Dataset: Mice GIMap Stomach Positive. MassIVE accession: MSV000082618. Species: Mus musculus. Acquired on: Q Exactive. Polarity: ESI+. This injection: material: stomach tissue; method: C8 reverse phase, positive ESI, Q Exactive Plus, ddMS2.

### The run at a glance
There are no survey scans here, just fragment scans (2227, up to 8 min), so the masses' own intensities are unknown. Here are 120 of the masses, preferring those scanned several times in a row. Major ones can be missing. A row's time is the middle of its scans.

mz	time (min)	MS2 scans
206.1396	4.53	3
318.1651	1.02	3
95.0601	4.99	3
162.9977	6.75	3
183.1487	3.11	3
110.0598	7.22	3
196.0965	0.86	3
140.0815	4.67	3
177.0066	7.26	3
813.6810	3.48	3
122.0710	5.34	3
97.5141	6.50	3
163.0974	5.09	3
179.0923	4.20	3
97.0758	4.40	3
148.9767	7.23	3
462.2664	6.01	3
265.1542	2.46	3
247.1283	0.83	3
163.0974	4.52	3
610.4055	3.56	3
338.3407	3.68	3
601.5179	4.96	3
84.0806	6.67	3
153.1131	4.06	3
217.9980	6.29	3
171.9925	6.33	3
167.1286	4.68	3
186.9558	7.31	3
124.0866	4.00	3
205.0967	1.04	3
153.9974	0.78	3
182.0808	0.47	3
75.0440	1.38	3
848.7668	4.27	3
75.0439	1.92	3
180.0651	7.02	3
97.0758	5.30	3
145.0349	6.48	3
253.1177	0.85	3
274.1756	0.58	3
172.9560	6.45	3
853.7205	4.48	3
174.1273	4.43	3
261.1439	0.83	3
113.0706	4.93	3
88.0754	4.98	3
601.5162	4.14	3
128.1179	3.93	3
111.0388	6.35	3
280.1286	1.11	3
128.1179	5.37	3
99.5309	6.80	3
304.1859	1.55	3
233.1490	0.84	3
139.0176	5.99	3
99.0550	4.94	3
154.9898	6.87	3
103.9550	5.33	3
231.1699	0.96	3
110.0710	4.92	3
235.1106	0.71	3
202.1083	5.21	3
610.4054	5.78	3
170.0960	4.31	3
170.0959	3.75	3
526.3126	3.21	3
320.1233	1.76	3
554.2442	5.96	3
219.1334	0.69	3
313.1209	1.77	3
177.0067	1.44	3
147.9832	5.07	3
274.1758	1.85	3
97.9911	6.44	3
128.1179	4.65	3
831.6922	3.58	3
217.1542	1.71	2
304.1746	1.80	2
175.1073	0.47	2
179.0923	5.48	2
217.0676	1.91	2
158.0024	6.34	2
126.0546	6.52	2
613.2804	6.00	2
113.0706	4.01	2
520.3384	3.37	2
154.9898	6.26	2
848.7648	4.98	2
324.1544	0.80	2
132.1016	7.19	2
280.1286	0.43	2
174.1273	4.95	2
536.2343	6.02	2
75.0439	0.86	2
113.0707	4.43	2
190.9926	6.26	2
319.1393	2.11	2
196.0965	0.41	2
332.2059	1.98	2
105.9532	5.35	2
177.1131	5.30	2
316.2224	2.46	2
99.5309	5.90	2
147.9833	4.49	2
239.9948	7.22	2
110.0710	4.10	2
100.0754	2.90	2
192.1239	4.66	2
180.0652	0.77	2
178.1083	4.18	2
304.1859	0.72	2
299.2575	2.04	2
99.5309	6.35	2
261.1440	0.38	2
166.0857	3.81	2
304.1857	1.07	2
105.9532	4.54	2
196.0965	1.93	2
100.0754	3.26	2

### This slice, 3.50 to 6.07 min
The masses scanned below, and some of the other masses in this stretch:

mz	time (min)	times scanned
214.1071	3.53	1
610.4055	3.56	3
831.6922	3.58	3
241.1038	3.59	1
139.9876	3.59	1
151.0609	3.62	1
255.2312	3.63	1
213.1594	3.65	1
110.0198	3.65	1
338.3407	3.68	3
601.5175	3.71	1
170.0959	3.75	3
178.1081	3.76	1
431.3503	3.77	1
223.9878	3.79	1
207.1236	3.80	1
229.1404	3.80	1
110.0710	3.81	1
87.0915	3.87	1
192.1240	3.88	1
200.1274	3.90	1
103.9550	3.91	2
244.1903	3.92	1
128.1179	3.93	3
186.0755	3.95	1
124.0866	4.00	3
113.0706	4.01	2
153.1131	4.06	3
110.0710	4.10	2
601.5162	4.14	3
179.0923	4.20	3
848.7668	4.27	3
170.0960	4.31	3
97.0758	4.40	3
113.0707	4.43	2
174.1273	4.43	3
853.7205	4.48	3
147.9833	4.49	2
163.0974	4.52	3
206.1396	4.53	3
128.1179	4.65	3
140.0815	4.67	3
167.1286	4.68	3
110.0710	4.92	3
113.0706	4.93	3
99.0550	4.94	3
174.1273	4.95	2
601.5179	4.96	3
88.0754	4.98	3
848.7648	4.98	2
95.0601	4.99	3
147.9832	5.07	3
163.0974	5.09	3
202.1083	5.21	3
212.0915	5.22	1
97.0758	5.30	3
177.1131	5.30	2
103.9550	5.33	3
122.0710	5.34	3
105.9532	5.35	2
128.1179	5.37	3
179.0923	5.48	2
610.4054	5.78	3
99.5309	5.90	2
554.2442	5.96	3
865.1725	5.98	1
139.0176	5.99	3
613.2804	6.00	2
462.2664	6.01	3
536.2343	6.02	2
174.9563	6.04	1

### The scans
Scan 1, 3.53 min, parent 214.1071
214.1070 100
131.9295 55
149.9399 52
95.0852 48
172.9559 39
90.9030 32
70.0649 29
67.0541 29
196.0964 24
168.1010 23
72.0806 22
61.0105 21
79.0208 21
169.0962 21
Ion formula probably C10H16NO4+.

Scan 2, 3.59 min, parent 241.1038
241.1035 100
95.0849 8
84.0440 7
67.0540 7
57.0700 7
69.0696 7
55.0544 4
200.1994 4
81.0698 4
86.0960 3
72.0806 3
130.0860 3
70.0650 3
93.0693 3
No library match. No confident formula. By mass alone: 95.0849 C7H11+, 84.0440 C4H6NO+, 69.0696 C5H9+, 67.0540 C5H7+, 57.0700 C4H9+.

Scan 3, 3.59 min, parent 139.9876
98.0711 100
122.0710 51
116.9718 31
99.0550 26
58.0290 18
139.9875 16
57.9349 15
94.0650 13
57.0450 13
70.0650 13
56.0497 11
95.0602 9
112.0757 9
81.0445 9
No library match. No confident formula.

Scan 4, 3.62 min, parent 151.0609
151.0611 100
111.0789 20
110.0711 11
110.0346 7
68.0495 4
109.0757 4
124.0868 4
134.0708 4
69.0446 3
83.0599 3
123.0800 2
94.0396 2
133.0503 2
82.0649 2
Ion formula C6H7N4O+; adduct and structure open.

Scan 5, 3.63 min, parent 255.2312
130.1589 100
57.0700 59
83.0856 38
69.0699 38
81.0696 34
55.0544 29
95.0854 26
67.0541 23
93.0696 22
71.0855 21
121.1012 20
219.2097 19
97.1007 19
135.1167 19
Ion formula C16H31O2+; adduct and structure open.

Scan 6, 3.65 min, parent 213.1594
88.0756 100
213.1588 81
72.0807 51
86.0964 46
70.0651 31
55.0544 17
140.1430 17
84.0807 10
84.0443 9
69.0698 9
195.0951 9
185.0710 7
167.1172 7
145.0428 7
C11H21N2O2+; most likely C11H20N2O2 as [M+H]+. No structure assigned.

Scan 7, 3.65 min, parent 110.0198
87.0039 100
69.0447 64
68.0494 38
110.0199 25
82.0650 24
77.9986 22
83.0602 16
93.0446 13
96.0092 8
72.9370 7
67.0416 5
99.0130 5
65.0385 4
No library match. No confident formula.

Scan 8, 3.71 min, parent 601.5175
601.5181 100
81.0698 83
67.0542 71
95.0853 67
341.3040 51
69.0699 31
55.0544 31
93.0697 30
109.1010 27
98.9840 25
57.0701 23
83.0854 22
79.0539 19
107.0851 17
C39H69O4+; most likely C39H70O5 as [M+H-H2O]+. No structure assigned.

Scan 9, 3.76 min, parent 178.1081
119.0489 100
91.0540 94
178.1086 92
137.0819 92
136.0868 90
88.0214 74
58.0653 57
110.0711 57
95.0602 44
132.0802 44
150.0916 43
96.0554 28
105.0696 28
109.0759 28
Ion formula C8H12N5+; adduct and structure open.

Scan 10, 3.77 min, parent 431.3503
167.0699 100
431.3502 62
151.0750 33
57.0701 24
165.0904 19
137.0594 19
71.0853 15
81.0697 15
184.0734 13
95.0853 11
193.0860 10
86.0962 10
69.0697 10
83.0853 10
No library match. No confident formula. By mass alone: 95.0853 C7H11+, 86.0962 C5H12N+, 81.0697 C6H9+, 71.0853 C5H11+, 57.0701 C4H9+.

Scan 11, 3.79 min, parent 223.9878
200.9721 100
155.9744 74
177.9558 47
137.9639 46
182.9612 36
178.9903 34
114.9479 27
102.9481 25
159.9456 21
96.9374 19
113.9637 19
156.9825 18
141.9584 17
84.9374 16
Likely inorganic or metal-containing ion. This scan alone may not settle the call.

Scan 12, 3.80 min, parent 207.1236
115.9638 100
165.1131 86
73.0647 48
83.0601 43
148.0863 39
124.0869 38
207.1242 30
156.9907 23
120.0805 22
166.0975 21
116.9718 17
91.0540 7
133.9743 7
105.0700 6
Ion formula probably C10H15N4O+.

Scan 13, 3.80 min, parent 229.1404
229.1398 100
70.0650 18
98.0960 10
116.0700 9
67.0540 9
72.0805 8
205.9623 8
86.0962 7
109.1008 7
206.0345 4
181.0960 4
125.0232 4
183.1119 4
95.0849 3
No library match. No confident formula. By mass alone: 98.0960 C6H12N+, 86.0962 C5H12N+, 72.0805 C4H10N+, 70.0650 C4H8N+.

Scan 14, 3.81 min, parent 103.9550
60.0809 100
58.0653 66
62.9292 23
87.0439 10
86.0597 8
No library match. No confident formula.

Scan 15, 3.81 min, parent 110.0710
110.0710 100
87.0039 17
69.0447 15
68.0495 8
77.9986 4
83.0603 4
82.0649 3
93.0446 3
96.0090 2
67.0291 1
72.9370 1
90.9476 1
Ion formula C5H8N3+; adduct and structure open.

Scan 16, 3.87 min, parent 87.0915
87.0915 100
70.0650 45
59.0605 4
Tentatively Piperazine, C1CNCCN1 (C4H10N2, [M+H]+).
Structure candidates for C4H10N2 [M+H]+, most likely first:
- Piperazine, C1CNCCN1: 0.70
- pyrrolidin-3-amine, NC1CCNC1: 0.04
- other: 0.26

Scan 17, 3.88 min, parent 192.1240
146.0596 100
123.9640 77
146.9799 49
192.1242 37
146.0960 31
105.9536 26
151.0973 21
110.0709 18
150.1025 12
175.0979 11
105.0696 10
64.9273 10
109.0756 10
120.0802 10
Ion formula probably C9H14N5+.

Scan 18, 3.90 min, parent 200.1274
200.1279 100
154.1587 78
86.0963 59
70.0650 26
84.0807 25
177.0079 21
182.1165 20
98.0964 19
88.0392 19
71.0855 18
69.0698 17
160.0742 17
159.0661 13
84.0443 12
Ion formula C10H18NO3+; adduct and structure open.

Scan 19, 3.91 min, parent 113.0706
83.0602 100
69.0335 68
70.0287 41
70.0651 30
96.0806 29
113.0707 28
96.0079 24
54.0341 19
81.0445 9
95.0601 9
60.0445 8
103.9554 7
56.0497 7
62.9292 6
C5H9N2O+; most likely C5H8N2O as [M+H]+. No structure assigned.
Structure candidates for C5H8N2O [M+H]+, most likely first:
- 2H-pyrimidin-1-ylmethanol, OCN1C=CC=NC1: 0.13
- other: 0.87

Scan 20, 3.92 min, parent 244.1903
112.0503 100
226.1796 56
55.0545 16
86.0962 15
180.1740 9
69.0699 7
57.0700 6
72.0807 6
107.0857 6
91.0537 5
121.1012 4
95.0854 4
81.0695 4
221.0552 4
C13H26NO3+; most likely C13H25NO3 as [M+H]+. No structure assigned. Much of the strong signal is not assigned to this ion.

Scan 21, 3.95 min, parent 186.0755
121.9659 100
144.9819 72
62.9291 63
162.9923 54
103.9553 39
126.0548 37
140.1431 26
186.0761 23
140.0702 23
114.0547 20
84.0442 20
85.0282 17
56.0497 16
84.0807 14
Ion formula probably C8H12NO4+. Much of the strong signal is not assigned to this ion.

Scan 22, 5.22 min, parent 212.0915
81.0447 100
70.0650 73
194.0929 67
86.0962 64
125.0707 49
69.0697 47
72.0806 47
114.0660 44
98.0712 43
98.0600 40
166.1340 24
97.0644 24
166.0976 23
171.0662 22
Ion formula probably C10H14NO4+. The call may need more than this one scan.

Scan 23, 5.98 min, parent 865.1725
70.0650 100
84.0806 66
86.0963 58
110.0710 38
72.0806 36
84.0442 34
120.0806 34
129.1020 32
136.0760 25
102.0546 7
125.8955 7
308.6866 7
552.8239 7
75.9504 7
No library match. No confident formula. By mass alone: 110.0710 C5H8N3+, 86.0963 C5H12N+, 84.0806 C5H10N+, 72.0806 C4H10N+, 70.0650 C4H8N+.

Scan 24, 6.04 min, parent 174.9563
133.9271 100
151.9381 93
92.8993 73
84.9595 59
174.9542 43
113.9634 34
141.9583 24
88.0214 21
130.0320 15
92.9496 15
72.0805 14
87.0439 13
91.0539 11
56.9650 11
Likely inorganic or metal-containing ion.

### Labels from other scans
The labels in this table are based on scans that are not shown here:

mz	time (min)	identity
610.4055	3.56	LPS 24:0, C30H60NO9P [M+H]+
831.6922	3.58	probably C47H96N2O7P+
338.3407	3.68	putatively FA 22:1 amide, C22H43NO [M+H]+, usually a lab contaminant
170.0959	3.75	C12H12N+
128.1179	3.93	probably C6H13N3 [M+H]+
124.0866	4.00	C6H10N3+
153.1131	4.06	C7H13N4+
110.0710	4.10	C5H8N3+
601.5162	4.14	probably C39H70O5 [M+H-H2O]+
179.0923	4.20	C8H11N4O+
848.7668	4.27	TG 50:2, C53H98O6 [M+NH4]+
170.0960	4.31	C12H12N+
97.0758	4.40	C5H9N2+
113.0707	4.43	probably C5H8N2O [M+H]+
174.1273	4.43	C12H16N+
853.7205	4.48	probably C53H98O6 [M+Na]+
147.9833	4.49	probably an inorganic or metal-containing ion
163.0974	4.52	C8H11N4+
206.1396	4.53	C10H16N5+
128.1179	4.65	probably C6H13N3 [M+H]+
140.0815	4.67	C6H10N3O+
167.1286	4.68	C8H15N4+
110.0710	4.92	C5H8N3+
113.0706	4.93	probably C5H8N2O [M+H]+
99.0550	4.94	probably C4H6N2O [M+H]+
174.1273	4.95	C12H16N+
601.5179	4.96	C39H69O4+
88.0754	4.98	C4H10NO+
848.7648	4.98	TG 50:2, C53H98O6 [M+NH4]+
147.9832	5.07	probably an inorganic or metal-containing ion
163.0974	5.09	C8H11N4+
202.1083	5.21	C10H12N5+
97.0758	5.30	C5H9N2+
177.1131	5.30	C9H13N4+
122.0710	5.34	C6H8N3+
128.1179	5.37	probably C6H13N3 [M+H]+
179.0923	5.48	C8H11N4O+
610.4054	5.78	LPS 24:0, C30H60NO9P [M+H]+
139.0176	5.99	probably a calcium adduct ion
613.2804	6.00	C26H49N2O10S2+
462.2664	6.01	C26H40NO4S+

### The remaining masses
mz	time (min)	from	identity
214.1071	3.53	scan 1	tentatively C10H16NO4+
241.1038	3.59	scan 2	not assigned
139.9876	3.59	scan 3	not assigned
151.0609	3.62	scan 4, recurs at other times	probably C6H7N4O+ (perhaps background, or a peak's tail)
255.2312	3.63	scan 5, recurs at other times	C16H31O2+ (perhaps background, or a peak's tail)
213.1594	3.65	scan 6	probably C11H20N2O2 [M+H]+
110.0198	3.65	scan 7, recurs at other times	not assigned (perhaps background, or a peak's tail)
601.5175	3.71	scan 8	probably C39H70O5 [M+H-H2O]+
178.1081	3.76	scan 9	C8H12N5+
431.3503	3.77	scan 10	not assigned
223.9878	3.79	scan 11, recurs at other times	probably an inorganic or metal-containing ion (perhaps background, or a peak's tail)
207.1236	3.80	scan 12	tentatively C10H15N4O+
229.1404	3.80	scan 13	not assigned
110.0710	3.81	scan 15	C5H8N3+
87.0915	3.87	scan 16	tentatively Piperazine, C4H10N2 [M+H]+
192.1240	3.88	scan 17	tentatively C9H14N5+
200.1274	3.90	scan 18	C10H18NO3+
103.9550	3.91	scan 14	not assigned
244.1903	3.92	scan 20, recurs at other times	probably C13H25NO3 [M+H]+ (the spectrum may be mixed) (perhaps background, or a peak's tail)
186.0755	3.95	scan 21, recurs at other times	tentatively C8H12NO4+ (the spectrum may be mixed) (perhaps background, or a peak's tail)
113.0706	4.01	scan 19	probably C5H8N2O [M+H]+
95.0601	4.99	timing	probably [M+H-H2O]+ of the molecule that gives 113.0706 (C5H8N2O)
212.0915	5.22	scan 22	tentatively C10H14NO4+
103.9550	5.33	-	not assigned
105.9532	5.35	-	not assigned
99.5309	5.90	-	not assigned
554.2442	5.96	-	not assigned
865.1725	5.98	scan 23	not assigned
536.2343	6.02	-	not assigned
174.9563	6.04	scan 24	probably an inorganic or metal-containing ion

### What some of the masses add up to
- At 4.93 min, 2 masses probably come from one molecule, C5H8N2O: 113.0706 [M+H]+ and 95.0601 [M+H-H2O]+.